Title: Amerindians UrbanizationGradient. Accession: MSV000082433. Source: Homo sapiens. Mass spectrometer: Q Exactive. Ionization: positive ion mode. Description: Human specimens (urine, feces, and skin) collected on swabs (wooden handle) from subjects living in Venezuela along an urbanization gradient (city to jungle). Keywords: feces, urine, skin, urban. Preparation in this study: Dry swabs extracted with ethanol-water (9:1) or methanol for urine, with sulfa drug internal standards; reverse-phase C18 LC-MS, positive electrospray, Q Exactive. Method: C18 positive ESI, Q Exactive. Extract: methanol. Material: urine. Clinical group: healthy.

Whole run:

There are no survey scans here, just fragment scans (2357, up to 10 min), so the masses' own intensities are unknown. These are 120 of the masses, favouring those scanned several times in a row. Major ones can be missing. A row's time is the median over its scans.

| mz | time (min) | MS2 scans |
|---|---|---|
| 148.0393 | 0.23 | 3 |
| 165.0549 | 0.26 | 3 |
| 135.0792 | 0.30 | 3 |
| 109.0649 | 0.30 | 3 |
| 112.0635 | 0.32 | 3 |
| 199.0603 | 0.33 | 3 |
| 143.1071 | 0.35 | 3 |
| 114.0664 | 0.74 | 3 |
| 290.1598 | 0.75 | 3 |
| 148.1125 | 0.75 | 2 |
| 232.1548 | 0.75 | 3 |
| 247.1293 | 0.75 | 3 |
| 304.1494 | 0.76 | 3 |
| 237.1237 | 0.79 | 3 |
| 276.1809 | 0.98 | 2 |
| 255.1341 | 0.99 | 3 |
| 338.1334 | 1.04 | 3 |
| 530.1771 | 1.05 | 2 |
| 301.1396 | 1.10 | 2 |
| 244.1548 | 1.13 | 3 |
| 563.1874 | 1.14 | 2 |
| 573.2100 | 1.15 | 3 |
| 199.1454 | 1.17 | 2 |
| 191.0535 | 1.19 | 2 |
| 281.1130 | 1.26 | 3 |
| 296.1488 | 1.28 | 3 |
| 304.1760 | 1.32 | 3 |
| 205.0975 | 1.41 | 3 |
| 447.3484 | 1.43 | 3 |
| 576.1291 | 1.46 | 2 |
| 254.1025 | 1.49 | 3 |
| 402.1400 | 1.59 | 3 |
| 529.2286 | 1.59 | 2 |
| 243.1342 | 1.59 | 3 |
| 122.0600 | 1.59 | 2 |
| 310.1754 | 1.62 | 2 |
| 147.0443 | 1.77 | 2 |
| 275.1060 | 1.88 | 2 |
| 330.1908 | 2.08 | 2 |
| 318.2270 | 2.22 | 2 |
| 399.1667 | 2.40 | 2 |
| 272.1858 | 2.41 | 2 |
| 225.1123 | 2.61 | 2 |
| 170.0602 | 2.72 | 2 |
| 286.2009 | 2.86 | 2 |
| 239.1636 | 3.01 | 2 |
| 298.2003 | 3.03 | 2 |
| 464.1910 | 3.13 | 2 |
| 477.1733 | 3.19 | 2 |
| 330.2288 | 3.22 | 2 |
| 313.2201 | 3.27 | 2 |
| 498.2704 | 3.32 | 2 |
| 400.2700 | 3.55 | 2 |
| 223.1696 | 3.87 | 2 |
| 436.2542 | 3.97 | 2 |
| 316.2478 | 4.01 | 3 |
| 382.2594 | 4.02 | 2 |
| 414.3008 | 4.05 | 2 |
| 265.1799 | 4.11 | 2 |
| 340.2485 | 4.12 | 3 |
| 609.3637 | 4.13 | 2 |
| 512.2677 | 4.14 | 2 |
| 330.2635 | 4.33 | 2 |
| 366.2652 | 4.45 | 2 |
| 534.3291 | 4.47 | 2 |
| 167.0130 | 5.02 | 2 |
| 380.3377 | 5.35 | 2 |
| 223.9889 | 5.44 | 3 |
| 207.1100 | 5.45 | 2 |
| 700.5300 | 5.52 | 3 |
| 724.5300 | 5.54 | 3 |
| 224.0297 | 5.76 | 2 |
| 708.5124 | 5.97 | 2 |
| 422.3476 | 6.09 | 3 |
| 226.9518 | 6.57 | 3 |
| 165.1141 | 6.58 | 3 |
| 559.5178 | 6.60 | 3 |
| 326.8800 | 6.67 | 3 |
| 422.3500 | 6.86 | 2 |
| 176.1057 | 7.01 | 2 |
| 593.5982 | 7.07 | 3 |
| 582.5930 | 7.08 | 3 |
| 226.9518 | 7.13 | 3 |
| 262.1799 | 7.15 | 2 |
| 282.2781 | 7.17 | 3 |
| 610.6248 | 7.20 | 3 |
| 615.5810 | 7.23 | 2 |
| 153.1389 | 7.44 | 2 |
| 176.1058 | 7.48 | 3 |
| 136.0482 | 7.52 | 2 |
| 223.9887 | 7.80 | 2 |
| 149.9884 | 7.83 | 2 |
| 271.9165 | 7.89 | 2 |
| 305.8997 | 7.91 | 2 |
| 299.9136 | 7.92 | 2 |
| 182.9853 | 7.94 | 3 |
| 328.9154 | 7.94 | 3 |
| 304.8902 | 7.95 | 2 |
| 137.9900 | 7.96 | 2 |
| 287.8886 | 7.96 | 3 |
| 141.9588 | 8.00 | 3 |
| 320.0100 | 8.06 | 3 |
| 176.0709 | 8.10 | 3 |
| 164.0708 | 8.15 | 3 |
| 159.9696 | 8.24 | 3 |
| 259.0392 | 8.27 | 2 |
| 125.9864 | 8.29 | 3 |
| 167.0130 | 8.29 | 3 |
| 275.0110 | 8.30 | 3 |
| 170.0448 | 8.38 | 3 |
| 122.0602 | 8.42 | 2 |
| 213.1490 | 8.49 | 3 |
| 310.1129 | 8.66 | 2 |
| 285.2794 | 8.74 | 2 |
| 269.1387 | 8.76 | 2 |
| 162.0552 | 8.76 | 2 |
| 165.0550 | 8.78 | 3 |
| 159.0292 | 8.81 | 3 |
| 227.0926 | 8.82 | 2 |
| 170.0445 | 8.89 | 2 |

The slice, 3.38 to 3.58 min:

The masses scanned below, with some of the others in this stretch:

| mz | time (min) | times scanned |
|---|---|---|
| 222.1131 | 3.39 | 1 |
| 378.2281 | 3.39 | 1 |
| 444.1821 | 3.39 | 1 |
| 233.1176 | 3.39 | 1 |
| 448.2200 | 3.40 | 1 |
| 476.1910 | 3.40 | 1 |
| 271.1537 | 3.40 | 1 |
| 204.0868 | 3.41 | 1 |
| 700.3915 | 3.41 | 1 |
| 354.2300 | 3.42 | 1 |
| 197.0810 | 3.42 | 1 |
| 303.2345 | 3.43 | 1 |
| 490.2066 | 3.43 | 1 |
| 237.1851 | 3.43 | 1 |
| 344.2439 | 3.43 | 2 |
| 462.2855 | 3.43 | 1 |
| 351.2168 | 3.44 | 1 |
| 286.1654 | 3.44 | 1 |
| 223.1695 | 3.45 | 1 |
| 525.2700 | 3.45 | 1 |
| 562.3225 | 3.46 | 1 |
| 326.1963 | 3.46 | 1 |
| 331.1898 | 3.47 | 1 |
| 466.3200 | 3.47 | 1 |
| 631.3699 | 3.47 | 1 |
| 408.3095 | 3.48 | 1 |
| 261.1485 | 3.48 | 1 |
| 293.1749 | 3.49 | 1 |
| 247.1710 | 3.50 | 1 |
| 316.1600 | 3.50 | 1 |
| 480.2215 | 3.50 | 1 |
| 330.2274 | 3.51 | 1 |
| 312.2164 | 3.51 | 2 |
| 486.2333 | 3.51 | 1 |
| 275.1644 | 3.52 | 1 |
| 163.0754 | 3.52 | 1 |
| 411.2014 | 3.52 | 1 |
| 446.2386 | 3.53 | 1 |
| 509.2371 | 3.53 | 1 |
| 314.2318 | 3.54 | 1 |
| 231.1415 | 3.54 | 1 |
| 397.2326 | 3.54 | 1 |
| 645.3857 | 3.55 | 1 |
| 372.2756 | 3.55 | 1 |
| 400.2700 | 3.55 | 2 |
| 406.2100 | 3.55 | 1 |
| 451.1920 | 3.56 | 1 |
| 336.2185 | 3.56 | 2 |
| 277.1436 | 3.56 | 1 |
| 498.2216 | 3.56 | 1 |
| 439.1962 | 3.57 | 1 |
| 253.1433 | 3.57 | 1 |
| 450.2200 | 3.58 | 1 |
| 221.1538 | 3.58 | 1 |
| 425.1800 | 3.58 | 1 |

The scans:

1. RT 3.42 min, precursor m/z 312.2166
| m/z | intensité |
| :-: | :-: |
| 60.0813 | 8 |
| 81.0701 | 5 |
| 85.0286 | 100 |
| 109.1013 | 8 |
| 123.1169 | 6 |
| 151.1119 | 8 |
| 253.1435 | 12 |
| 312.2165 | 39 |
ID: acylcarnitine; CAR 10:2; C17H29NO4; [M+H]+.
Peak assignments: 312.2165: precursor; 253.1435: C14H21O4+ loss of C3H9N; 151.1119: C10H15O+; 123.1169: C9H15+; 109.1013: C8H13+; 85.0286: C4H5O2+; 81.0701: C6H9+; 60.0813: C3H10N+

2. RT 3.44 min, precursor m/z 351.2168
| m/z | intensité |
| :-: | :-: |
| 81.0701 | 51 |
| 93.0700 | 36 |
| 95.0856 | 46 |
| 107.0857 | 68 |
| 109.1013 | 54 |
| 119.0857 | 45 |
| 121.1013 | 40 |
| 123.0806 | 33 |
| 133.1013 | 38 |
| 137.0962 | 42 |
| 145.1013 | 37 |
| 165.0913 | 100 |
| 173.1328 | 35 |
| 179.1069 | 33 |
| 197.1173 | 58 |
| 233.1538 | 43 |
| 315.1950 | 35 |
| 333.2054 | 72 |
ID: C20H31O5+; most likely C20H30O5 as [M+H]+. No structure assigned. Confidence 0.84.
Peak assignments: 333.2054: C20H29O4+ loss of H2O; 315.1950: C20H27O3+ loss of 2 H2O; 233.1538: C15H21O2+; 197.1173: C11H17O3+; 179.1069: C11H15O2+; 173.1328: C13H17+; 165.0913: C10H13O2+; 145.1013: C11H13+; 137.0962: C9H13O+; 133.1013: C10H13+; 123.0806: C8H11O+; 121.1013: C9H13+; 119.0857: C9H11+; 109.1013: C8H13+; 107.0857: C8H11+; 95.0856: C7H11+; 93.0700: C7H9+; 81.0701: C6H9+
Structure candidates for C20H30O5 [M+H]+, most likely first: Chalcolactone, CC1CC(C)C(O)C(C)C(=O)CC(=O)OC(C)C(C)C=CC=CC1=O, p=21%; other, p=79%

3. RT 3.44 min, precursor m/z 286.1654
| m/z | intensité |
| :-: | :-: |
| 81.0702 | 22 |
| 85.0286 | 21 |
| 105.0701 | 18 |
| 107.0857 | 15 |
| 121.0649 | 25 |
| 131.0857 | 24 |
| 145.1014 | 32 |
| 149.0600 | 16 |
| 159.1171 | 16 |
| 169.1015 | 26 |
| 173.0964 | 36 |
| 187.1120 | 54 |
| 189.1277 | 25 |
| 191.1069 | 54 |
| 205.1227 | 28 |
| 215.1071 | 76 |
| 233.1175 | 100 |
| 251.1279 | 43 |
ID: The ion is C14H24NO5+. Confidence 0.96.
Peak assignments: 251.1279: C14H19O4+ loss of H2O + NH3; 233.1175: C14H17O3+ loss of 2 H2O + NH3; 215.1071: C14H15O2+; 205.1227: C13H17O2+; 191.1069: C12H15O2+; 189.1277: C13H17O+; 187.1120: C13H15O+; 173.0964: C12H13O+; 169.1015: C13H13+; 159.1171: C12H15+; 149.0600: C9H9O2+; 145.1014: C11H13+; 131.0857: C10H11+; 121.0649: C8H9O+; 107.0857: C8H11+; 105.0701: C8H9+; 85.0286: C4H5O2+; 81.0702: C6H9+

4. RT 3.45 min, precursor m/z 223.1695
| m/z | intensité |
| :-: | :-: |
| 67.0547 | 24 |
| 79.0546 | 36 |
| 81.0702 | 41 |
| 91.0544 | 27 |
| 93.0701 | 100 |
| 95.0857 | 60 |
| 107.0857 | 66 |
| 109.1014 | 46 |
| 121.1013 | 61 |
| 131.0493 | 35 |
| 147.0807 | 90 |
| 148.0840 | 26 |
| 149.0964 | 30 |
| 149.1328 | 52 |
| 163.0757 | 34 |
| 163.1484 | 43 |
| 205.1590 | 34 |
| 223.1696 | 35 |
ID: The ion is C14H23O2+. Confidence 1.00.
Peak assignments: 223.1696: precursor; 205.1590: C14H21O+ loss of H2O; 163.1484: C12H19+ loss of C2H4O2; 149.1328: C11H17+ loss of C3H6O2; 149.0964: C10H13O+ loss of C4H10O; 121.1013: C9H13+; 109.1014: C8H13+; 107.0857: C8H11+; 95.0857: C7H11+; 93.0701: C7H9+; 91.0544: C7H7+; 81.0702: C6H9+; 79.0546: C6H7+; 67.0547: C5H7+

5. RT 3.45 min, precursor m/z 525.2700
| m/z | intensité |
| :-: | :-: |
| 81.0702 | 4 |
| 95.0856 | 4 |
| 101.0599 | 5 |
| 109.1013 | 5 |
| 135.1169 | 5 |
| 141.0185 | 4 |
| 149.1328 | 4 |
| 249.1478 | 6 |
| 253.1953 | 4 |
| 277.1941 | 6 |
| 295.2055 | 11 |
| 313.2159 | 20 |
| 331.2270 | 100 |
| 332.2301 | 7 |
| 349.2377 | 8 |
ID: C27H41O10+; most likely C27H40O10 as [M+H]+. No structure assigned. Confidence 0.76.
Peak assignments: 349.2377: C21H33O4+; 331.2270: C21H31O3+; 313.2159: C21H29O2+; 295.2055: C21H27O+; 277.1941: C21H25+; 253.1953: C19H25+; 249.1478: C15H21O3+; 149.1328: C11H17+; 141.0185: C6H5O4+; 135.1169: C10H15+; 109.1013: C8H13+; 101.0599: C5H9O2+; 95.0856: C7H11+; 81.0702: C6H9+
Structure candidates, most likely first: CC12CC(=O)C3C(CCC4CC(OC5OC(C(=O)O)C(O)C(O)C5O)CCC43C)C1CCC2C(=O)CO as [M+H]+, p=25%; CC12CC(=O)C3C(CCC4CC(O)CCC43C)C1CCC2C(=O)COC1OC(C(=O)O)C(O)C(O)C1O as [M+H]+, p=9%; Cortolone-3-glucuronide, CC12CC(OC3OC(C(=O)O)C(O)C(O)C3O)CCC1CCC1C2C(=O)CC2(C)C1CCC2(O)C(O)CO as [M+H-H2O]+, p=5%; other, p=61%

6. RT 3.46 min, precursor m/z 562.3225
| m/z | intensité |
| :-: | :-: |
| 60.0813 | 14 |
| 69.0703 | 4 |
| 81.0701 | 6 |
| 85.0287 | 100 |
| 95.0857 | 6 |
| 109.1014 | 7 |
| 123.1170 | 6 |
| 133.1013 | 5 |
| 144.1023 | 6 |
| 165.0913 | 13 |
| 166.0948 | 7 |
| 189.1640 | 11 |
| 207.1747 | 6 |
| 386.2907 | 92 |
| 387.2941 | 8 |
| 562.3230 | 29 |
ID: C27H48NO11+; most likely C27H47NO11 as [M+H]+. No structure assigned. Confidence 0.81.
Peak assignments: 562.3230: precursor; 386.2907: C21H40NO5+; 207.1747: C14H23O+; 189.1640: C14H21+; 165.0913: C10H13O2+; 144.1023: C7H14NO2+; 133.1013: C10H13+; 123.1170: C9H15+; 109.1014: C8H13+; 95.0857: C7H11+; 85.0287: C4H5O2+; 81.0701: C6H9+; 69.0703: C5H9+; 60.0813: C3H10N+

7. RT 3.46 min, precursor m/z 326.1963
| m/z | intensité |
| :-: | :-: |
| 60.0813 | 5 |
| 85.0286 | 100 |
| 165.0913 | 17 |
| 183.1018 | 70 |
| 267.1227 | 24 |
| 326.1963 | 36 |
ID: CAR 10:3;O, C17H27NO5, [M+H]+; acylcarnitine by its class-specific fragments. Only the carbons, unsaturation and extra oxygens of the chain are known.
Peak assignments: 326.1963: precursor; 267.1227: C14H19O5+ loss of C3H9N; 183.1018: C10H15O3+; 165.0913: C10H13O2+; 85.0286: C4H5O2+; 60.0813: C3H10N+

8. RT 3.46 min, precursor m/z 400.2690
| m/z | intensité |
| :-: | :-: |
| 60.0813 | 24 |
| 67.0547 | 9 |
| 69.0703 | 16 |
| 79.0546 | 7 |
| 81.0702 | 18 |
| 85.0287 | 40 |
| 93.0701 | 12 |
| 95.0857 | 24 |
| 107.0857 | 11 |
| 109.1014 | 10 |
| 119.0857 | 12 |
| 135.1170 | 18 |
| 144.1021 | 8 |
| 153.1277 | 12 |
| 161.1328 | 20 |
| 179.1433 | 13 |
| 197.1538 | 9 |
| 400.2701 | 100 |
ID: Level 3: CAR 14:2;O2 | C21H37NO6 | [M+H]+.
Peak assignments: 400.2701: precursor; 197.1538: C12H21O2+; 179.1433: C12H19O+; 161.1328: C12H17+; 153.1277: C10H17O+; 144.1021: C7H14NO2+; 135.1170: C10H15+; 119.0857: C9H11+; 109.1014: C8H13+; 107.0857: C8H11+; 95.0857: C7H11+; 93.0701: C7H9+; 85.0287: C4H5O2+; 81.0702: C6H9+; 79.0546: C6H7+; 69.0703: C5H9+; 67.0547: C5H7+; 60.0813: C3H10N+

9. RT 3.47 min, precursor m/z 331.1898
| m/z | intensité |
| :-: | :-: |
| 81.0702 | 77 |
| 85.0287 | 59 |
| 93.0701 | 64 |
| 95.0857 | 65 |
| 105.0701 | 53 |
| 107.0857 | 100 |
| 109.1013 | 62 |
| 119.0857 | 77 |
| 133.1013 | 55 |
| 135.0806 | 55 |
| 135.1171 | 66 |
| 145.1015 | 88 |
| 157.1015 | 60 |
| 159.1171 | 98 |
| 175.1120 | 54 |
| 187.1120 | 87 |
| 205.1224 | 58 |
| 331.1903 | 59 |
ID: The ion is C20H27O4+. Confidence 0.99.
Peak assignments: 331.1903: precursor; 205.1224: C13H17O2+; 187.1120: C13H15O+; 175.1120: C12H15O+; 159.1171: C12H15+; 157.1015: C12H13+; 145.1015: C11H13+; 135.1171: C10H15+; 135.0806: C9H11O+; 133.1013: C10H13+; 119.0857: C9H11+; 109.1013: C8H13+; 107.0857: C8H11+; 105.0701: C8H9+; 95.0857: C7H11+; 93.0701: C7H9+; 85.0287: C4H5O2+; 81.0702: C6H9+

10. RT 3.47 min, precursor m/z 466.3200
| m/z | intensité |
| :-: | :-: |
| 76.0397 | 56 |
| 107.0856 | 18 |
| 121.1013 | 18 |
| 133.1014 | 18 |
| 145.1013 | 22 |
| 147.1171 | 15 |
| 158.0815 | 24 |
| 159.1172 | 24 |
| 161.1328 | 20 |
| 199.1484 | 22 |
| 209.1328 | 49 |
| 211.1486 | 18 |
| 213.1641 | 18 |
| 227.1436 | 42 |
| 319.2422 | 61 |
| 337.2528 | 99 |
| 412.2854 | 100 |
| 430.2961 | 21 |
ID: Fragments with one fitting formula: 161.1328 C12H17+, 159.1172 C12H15+, 158.0815 C7H12NO3+, 147.1171 C11H15+, 145.1013 C11H13+, 133.1014 C10H13+, 121.1013 C9H13+, 107.0856 C8H11+, 76.0397 C2H6NO2+. Formula: undetermined. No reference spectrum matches.

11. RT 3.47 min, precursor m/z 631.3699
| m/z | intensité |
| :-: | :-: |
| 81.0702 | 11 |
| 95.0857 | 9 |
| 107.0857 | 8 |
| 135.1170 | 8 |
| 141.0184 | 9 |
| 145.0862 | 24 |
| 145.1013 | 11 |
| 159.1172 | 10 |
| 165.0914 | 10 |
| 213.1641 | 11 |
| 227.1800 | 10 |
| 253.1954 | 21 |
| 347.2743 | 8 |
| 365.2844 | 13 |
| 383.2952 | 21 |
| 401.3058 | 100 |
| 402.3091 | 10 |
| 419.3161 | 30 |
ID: C32H55O12+; most likely C32H54O12 as [M+H]+. No structure assigned. Confidence 0.93.
Peak assignments: 419.3161: C26H43O4+; 401.3058: C26H41O3+; 253.1954: C19H25+; 227.1800: C17H23+; 213.1641: C16H21+; 165.0914: C10H13O2+; 159.1172: C12H15+; 145.1013: C11H13+; 145.0862: C7H13O3+; 141.0184: C6H5O4+; 135.1170: C10H15+; 107.0857: C8H11+; 95.0857: C7H11+; 81.0702: C6H9+

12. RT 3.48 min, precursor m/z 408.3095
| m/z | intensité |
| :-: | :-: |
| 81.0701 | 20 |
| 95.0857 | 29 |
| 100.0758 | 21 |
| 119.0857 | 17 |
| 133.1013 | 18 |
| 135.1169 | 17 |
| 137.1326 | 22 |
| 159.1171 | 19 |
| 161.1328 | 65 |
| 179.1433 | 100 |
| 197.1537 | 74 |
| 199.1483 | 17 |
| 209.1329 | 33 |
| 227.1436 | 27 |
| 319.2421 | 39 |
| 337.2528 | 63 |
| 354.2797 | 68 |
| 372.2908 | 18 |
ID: C24H42NO4+; most likely C24H41NO4 as [M+H]+. No structure assigned. Confidence 0.75.
Peak assignments: 372.2908: C24H38NO2+ loss of 2 H2O; 354.2797: C24H36NO+ loss of 3 H2O; 337.2528: C24H33O+; 319.2421: C24H31+; 209.1329: C16H17+; 199.1483: C15H19+; 197.1537: C12H21O2+; 179.1433: C12H19O+; 161.1328: C12H17+; 159.1171: C12H15+; 137.1326: C10H17+; 135.1169: C10H15+; 133.1013: C10H13+; 119.0857: C9H11+; 100.0758: C5H10NO+; 95.0857: C7H11+; 81.0701: C6H9+
Structure candidates, most likely first: CC(CCC(N)=O)C1CCC2C3C(O)CC4CC(O)CCC4(C)C3CC(O)C12C as [M+H]+, p=25%; Apocholic acid, CC(CCC(=O)O)C1CCC2=C3CCC4CC(O)CCC4(C)C3CC(O)C21C as [M+NH4]+, p=5%; 3a,7k-chenodeoxy-cholic-acid, CC(CCC(=O)O)C1CCC2C3C(=O)CC4CC(O)CCC4(C)C3CCC12C as [M+NH4]+, p=4%; other, p=66%

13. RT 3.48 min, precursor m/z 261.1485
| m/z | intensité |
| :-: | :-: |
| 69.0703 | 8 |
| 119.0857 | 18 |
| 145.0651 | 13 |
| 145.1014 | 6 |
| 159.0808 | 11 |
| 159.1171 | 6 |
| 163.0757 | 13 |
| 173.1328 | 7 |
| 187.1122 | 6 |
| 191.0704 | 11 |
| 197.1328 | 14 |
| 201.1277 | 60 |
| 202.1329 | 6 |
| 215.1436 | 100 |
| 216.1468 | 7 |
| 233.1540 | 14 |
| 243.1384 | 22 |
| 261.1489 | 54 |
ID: The ion is C16H21O3+. Confidence 0.99.
Peak assignments: 261.1489: precursor; 243.1384: C16H19O2+ loss of H2O; 233.1540: C15H21O2+ loss of CO; 215.1436: C15H19O+ loss of CH2O2; 201.1277: C14H17O+ loss of C2H4O2; 197.1328: C15H17+ loss of CH2O2 + H2O; 191.0704: C11H11O3+ loss of C5H10; 187.1122: C13H15O+ loss of C3H6O2; 173.1328: C13H17+ loss of C3H4O3; 163.0757: C10H11O2+ loss of C6H10O; 159.1171: C12H15+; 159.0808: C11H11O+; 145.1014: C11H13+; 145.0651: C10H9O+; 119.0857: C9H11+; 69.0703: C5H9+

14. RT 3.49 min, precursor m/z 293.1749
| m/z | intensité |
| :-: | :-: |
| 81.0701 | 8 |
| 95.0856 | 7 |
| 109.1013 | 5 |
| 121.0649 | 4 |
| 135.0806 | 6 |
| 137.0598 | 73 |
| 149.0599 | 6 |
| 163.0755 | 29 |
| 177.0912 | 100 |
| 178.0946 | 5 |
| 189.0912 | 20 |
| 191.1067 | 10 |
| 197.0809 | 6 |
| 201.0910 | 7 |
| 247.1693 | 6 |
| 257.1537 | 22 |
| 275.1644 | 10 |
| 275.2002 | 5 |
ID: C17H25O4+; most likely C17H24O4 as [M+H]+. No structure assigned. Confidence 0.95.
Peak assignments: 275.1644: C17H23O3+ loss of H2O; 257.1537: C17H21O2+ loss of 2 H2O; 247.1693: C16H23O2+ loss of CH2O2; 197.0809: C10H13O4+ loss of C7H12; 191.1067: C12H15O2+; 189.0912: C12H13O2+; 177.0912: C11H13O2+; 163.0755: C10H11O2+; 149.0599: C9H9O2+; 137.0598: C8H9O2+; 135.0806: C9H11O+; 121.0649: C8H9O+; 109.1013: C8H13+; 95.0856: C7H11+; 81.0701: C6H9+
Structure candidates for C17H24O4 [M+H]+, most likely first: Cc1cc(O)cc2c1OC(C)(CCCC(C)C(=O)O)CC2, p=22%; Cc1cc(O)cc2c1OC(C)(CCC=C(CO)CO)CC2, p=9%; other, p=69%

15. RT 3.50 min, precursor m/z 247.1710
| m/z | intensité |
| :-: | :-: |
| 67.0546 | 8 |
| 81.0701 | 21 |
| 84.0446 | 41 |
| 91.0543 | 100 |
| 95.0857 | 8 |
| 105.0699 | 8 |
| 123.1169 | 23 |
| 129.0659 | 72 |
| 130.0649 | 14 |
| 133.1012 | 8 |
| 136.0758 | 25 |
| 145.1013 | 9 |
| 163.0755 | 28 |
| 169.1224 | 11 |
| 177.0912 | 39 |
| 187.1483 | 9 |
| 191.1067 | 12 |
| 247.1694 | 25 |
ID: Ion formula probably C16H23O2+. Confidence 0.50.
Peak assignments: 247.1694: precursor; 191.1067: C12H15O2+ loss of C4H8; 187.1483: C14H19+ loss of C2H4O2; 177.0912: C11H13O2+ loss of C5H10; 169.1224: C10H17O2+ loss of C6H6; 163.0755: C10H11O2+ loss of C6H12; 145.1013: C11H13+; 133.1012: C10H13+; 123.1169: C9H15+; 105.0699: C8H9+; 95.0857: C7H11+; 91.0543: C7H7+; 81.0701: C6H9+; 67.0546: C5H7+

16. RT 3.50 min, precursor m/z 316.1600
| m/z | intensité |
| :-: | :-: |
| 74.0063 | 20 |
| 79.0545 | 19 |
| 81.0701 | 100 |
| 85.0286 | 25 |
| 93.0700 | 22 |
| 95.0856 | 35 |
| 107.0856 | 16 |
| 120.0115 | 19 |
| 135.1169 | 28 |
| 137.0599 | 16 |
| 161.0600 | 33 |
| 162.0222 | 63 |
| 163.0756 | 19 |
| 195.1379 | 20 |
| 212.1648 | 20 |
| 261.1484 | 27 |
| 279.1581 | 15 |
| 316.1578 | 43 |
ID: Ion formula probably C15H26NO4S+. Confidence 0.83.
Peak assignments: 316.1578: precursor; 212.1648: C12H22NO2+; 195.1379: C12H19O2+; 163.0756: C10H11O2+; 162.0222: C5H8NO3S+; 161.0600: C10H9O2+; 137.0599: C8H9O2+; 135.1169: C10H15+; 120.0115: C3H6NO2S+; 107.0856: C8H11+; 95.0856: C7H11+; 93.0700: C7H9+; 85.0286: C4H5O2+; 81.0701: C6H9+; 79.0545: C6H7+; 74.0063: C2H4NS+

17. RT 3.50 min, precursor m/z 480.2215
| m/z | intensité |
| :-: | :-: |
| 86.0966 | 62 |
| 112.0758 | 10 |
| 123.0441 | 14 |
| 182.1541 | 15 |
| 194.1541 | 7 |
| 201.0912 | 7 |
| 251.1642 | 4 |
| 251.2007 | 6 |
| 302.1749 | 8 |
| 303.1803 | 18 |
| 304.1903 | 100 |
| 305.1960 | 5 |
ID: C24H34NO9+; most likely C24H33NO9 as [M+H]+. No structure assigned. Confidence 0.93.
Peak assignments: 304.1903: C18H26NO3+; 303.1803: C15H27O6+; 302.1749: C18H24NO3+; 251.2007: C16H27O2+; 251.1642: C15H23O3+; 201.0912: C13H13O2+; 194.1541: C12H20NO+; 182.1541: C11H20NO+; 123.0441: C7H7O2+; 112.0758: C6H10NO+; 86.0966: C5H12N+

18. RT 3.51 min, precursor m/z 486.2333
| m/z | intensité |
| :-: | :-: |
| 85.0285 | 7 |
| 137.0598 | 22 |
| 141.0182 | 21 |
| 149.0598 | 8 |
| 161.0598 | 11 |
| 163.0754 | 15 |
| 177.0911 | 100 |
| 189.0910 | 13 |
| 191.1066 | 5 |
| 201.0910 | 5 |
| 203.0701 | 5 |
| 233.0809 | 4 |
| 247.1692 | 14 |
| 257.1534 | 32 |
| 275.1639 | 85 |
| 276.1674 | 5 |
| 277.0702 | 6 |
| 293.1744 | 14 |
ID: C23H36NO10+; most likely C23H32O10 as [M+NH4]+. No structure assigned. Confidence 0.98.
Peak assignments: 293.1744: C17H25O4+; 275.1639: C17H23O3+; 257.1534: C17H21O2+; 247.1692: C16H23O2+; 233.0809: C13H13O4+; 203.0701: C12H11O3+; 201.0910: C13H13O2+; 191.1066: C12H15O2+; 189.0910: C12H13O2+; 177.0911: C11H13O2+; 163.0754: C10H11O2+; 161.0598: C10H9O2+; 149.0598: C9H9O2+; 141.0182: C6H5O4+; 137.0598: C8H9O2+; 85.0285: C4H5O2+

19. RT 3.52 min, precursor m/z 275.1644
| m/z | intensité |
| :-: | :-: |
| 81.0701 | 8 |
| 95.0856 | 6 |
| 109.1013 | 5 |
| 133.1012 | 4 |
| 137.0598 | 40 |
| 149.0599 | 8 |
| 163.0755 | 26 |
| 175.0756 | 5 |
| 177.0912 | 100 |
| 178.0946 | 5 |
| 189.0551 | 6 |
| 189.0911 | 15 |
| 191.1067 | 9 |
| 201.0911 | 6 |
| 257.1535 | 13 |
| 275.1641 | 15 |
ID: Elutes with scan 14, and together they fit one molecule, C17H24O4, as [M+H]+ there and [M+H-H2O]+ here. That would make the ion C17H23O3+.
Peak assignments: 275.1641: precursor; 257.1535: C17H21O2+ loss of H2O; 201.0911: C13H13O2+ loss of C4H10O; 191.1067: C12H15O2+ loss of C5H8O; 189.0911: C12H13O2+ loss of C5H10O; 189.0551: C11H9O3+ loss of C6H14; 177.0912: C11H13O2+ loss of C6H10O; 175.0756: C11H11O2+; 163.0755: C10H11O2+; 149.0599: C9H9O2+; 137.0598: C8H9O2+; 133.1012: C10H13+; 109.1013: C8H13+; 95.0856: C7H11+; 81.0701: C6H9+

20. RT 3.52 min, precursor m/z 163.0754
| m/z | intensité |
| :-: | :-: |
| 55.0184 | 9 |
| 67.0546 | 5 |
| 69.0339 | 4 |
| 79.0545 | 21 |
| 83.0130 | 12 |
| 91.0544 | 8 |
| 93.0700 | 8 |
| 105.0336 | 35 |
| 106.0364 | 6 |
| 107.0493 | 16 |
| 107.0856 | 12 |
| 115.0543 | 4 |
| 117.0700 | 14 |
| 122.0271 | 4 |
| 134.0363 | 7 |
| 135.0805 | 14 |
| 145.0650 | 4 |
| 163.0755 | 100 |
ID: The ion is C10H11O2+. Confidence 1.00.
Peak assignments: 163.0755: precursor; 145.0650: C10H9O+ loss of H2O; 135.0805: C9H11O+ loss of CO; 134.0363: C8H6O2+•; 117.0700: C9H9+ loss of CH2O2; 115.0543: C9H7+ loss of CH4O2; 107.0856: C8H11+ loss of C2O2; 107.0493: C7H7O+ loss of C3H4O; 105.0336: C7H5O+ loss of C3H6O; 93.0700: C7H9+ loss of C3H2O2; 91.0544: C7H7+ loss of C3H4O2; 83.0130: C4H3O2+ loss of C6H8; 79.0545: C6H7+ loss of C4H4O2; 69.0339: C4H5O+ loss of C6H6O; 67.0546: C5H7+ loss of C5H4O2; 55.0184: C3H3O+

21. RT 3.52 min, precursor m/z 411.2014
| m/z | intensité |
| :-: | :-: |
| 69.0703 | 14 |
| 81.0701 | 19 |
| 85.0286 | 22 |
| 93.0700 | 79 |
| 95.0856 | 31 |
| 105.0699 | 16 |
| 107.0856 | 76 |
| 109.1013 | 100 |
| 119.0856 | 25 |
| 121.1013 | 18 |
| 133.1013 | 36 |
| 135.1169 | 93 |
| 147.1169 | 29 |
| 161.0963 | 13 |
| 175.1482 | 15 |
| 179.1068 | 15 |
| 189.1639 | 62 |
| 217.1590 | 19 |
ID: Ion formula probably C21H31O8+. Confidence 0.81.
Peak assignments: 217.1590: C15H21O+; 189.1639: C14H21+; 179.1068: C11H15O2+; 175.1482: C13H19+; 161.0963: C11H13O+; 147.1169: C11H15+; 135.1169: C10H15+; 133.1013: C10H13+; 121.1013: C9H13+; 119.0856: C9H11+; 109.1013: C8H13+; 107.0856: C8H11+; 105.0699: C8H9+; 95.0856: C7H11+; 93.0700: C7H9+; 85.0286: C4H5O2+; 81.0701: C6H9+; 69.0703: C5H9+

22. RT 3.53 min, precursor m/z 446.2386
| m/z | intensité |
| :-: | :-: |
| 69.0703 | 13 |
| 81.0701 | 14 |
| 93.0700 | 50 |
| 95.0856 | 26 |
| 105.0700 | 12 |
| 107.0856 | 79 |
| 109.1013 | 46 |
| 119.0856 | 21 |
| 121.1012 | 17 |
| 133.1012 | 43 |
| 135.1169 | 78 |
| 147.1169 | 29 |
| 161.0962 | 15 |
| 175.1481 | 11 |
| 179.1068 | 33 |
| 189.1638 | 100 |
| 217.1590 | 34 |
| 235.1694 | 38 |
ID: C21H36NO9+; most likely C21H32O9 as [M+NH4]+. No structure assigned. Confidence 0.97.
Peak assignments: 235.1694: C15H23O2+; 217.1590: C15H21O+; 189.1638: C14H21+; 179.1068: C11H15O2+; 175.1481: C13H19+; 161.0962: C11H13O+; 147.1169: C11H15+; 135.1169: C10H15+; 133.1012: C10H13+; 121.1012: C9H13+; 119.0856: C9H11+; 109.1013: C8H13+; 107.0856: C8H11+; 105.0700: C8H9+; 95.0856: C7H11+; 93.0700: C7H9+; 81.0701: C6H9+; 69.0703: C5H9+

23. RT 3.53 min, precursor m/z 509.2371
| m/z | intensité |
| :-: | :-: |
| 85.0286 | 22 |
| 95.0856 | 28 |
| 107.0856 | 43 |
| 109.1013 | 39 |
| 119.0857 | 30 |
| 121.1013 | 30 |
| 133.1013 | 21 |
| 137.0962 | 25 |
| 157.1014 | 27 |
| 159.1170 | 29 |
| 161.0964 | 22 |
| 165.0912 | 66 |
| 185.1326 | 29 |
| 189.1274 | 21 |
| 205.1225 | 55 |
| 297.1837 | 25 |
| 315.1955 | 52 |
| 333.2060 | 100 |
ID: Ion formula probably C26H37O10+. Confidence 0.60.
Peak assignments: 333.2060: C20H29O4+; 315.1955: C20H27O3+; 205.1225: C13H17O2+; 189.1274: C13H17O+; 185.1326: C14H17+; 165.0912: C10H13O2+; 161.0964: C11H13O+; 159.1170: C12H15+; 157.1014: C12H13+; 137.0962: C9H13O+; 133.1013: C10H13+; 121.1013: C9H13+; 119.0857: C9H11+; 109.1013: C8H13+; 107.0856: C8H11+; 95.0856: C7H11+; 85.0286: C4H5O2+

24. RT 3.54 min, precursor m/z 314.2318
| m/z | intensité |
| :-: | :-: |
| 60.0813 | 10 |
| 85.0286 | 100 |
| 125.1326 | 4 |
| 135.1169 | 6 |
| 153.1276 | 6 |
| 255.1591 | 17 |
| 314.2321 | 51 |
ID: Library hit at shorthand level: CAR 10:1 | C17H32NO4 | [M]+. Double-bond position and branching are not determined.
Peak assignments: 314.2321: precursor; 255.1591: C14H23O4+ loss of C3H9N; 153.1276: C10H17O+; 135.1169: C10H15+; 85.0286: C4H5O2+; 60.0813: C3H10N+

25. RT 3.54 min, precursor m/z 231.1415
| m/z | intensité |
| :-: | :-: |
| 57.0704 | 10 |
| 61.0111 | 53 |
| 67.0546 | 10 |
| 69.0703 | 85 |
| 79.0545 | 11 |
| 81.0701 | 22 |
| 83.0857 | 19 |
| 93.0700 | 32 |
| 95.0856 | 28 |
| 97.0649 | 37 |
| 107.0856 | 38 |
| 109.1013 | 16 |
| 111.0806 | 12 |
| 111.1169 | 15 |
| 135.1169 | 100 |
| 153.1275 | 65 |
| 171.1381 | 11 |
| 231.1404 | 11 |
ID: The ion is C12H23O2S+. Confidence 0.99.
Peak assignments: 231.1404: precursor; 171.1381: C10H19O2+ loss of C2H4S; 153.1275: C10H17O+ loss of C2H6OS; 135.1169: C10H15+; 111.1169: C8H15+; 111.0806: C7H11O+; 109.1013: C8H13+; 107.0856: C8H11+; 97.0649: C6H9O+; 95.0856: C7H11+; 93.0700: C7H9+; 83.0857: C6H11+; 81.0701: C6H9+; 79.0545: C6H7+; 69.0703: C5H9+; 67.0546: C5H7+; 61.0111: C2H5S+; 57.0704: C4H9+

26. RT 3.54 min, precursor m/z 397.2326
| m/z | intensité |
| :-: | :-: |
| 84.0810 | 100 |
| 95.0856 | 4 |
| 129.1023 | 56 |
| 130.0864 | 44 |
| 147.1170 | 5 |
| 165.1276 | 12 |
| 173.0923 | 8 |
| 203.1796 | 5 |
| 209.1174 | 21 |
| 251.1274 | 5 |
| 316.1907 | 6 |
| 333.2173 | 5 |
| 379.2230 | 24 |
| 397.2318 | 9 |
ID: C20H33N2O6+; most likely C20H32N2O6 as [M+H]+. No structure assigned. Confidence 0.91.
Peak assignments: 397.2318: precursor; 379.2230: C20H31N2O5+ loss of H2O; 333.2173: C19H29N2O3+ loss of CH2O2 + H2O; 316.1907: C19H26NO3+; 251.1274: C14H19O4+; 209.1174: C12H17O3+; 203.1796: C15H23+; 173.0923: C7H13N2O3+; 165.1276: C11H17O+; 147.1170: C11H15+; 130.0864: C6H12NO2+; 129.1023: C6H13N2O+; 95.0856: C7H11+; 84.0810: C5H10N+

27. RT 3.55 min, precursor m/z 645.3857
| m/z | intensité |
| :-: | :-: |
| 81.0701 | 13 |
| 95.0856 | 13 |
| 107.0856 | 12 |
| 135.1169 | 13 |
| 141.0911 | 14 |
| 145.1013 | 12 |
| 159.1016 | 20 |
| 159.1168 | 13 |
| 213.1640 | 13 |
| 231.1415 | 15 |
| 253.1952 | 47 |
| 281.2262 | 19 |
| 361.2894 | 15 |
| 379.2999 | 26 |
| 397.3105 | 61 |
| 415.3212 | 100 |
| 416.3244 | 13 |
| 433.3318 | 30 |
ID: Ion formula probably C33H57O12+. Confidence 0.59.
Peak assignments: 433.3318: C27H45O4+; 415.3212: C27H43O3+; 281.2262: C21H29+; 253.1952: C19H25+; 213.1640: C16H21+; 159.1168: C12H15+; 159.1016: C8H15O3+; 145.1013: C11H13+; 141.0911: C8H13O2+; 135.1169: C10H15+; 107.0856: C8H11+; 95.0856: C7H11+; 81.0701: C6H9+

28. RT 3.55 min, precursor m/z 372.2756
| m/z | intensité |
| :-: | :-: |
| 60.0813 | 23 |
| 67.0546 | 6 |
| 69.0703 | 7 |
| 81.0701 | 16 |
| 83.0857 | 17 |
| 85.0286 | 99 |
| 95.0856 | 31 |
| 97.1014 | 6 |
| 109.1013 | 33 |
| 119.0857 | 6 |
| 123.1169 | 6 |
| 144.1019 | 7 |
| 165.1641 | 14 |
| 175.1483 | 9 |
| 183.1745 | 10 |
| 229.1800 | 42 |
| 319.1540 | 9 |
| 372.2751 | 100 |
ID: Level 3: CAR 13:1;O | C20H37NO5 | [M+H]+.
Peak assignments: 372.2751: precursor; 229.1800: C13H25O3+; 183.1745: C12H23O+; 175.1483: C13H19+; 165.1641: C12H21+; 144.1019: C7H14NO2+; 123.1169: C9H15+; 119.0857: C9H11+; 109.1013: C8H13+; 97.1014: C7H13+; 95.0856: C7H11+; 85.0286: C4H5O2+; 83.0857: C6H11+; 81.0701: C6H9+; 69.0703: C5H9+; 67.0546: C5H7+; 60.0813: C3H10N+

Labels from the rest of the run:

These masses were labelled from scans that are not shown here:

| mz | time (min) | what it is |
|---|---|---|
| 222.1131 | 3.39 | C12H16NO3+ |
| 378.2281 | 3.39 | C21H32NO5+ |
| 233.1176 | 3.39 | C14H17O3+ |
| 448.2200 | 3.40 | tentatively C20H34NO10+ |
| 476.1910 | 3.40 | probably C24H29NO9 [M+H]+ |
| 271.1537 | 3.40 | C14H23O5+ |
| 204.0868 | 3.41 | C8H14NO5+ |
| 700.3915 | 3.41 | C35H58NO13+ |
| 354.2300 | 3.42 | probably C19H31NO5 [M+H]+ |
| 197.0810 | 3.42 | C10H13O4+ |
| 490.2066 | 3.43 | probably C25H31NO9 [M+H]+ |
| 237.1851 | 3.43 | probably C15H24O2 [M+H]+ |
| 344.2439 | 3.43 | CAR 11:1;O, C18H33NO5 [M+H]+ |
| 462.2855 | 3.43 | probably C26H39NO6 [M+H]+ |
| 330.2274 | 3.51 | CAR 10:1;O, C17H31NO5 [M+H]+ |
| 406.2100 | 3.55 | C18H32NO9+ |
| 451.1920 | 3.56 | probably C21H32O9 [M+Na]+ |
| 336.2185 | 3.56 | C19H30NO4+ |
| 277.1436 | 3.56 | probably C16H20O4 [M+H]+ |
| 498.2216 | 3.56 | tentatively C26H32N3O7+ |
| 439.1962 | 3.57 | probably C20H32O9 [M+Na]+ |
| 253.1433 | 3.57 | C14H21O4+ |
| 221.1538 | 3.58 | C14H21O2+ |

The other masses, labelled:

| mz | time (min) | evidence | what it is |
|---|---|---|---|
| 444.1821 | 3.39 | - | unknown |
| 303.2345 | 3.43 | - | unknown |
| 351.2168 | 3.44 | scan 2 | probably C20H30O5 [M+H]+ |
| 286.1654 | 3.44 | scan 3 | C14H24NO5+ |
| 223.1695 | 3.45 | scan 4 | C14H23O2+ |
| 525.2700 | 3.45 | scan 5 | probably C27H40O10 [M+H]+ |
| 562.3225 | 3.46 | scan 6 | probably C27H47NO11 [M+H]+ |
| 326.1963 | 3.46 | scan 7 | CAR 10:3;O, C17H27NO5 [M+H]+ |
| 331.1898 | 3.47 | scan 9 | C20H27O4+ |
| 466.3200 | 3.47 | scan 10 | unknown |
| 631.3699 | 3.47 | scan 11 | probably C32H54O12 [M+H]+ |
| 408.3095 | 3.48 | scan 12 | probably C24H41NO4 [M+H]+ |
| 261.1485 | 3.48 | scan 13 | C16H21O3+ |
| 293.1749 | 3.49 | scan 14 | probably C17H24O4 [M+H]+ |
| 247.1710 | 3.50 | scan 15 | tentatively C16H23O2+ |
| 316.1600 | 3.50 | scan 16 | tentatively C15H26NO4S+ |
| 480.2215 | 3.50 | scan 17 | probably C24H33NO9 [M+H]+ |
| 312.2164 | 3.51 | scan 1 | CAR 10:2, C17H29NO4 [M+H]+ |
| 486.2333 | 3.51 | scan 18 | probably C23H32O10 [M+NH4]+ |
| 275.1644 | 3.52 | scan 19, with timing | probably [M+H-H2O]+ of the molecule that gives 293.1749 (C17H24O4) |
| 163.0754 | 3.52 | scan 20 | C10H11O2+ |
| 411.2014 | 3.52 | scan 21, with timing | probably [M+H-H2O]+ of the molecule that gives 446.2386 (C21H32O9) |
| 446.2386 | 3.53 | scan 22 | probably C21H32O9 [M+NH4]+ |
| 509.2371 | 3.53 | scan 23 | tentatively C26H37O10+ |
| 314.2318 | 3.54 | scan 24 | putatively CAR 10:1, C17H32NO4 [M]+ |
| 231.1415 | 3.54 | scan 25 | C12H23O2S+ |
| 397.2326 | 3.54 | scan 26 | probably C20H32N2O6 [M+H]+ |
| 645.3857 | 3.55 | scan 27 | tentatively C33H57O12+ |
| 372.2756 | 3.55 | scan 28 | CAR 13:1;O, C20H37NO5 [M+H]+ |
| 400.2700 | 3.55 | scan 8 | CAR 14:2;O2, C21H37NO6 [M+H]+ |
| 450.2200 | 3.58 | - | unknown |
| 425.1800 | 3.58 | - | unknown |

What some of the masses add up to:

- At 3.49 min, 2 masses probably come from one molecule, C17H24O4: 293.1749 [M+H]+ and 275.1644 [M+H-H2O]+.
- At 3.53 min, 2 masses probably come from one molecule, C21H32O9: 446.2386 [M+NH4]+ and 411.2014 [M+H-H2O]+.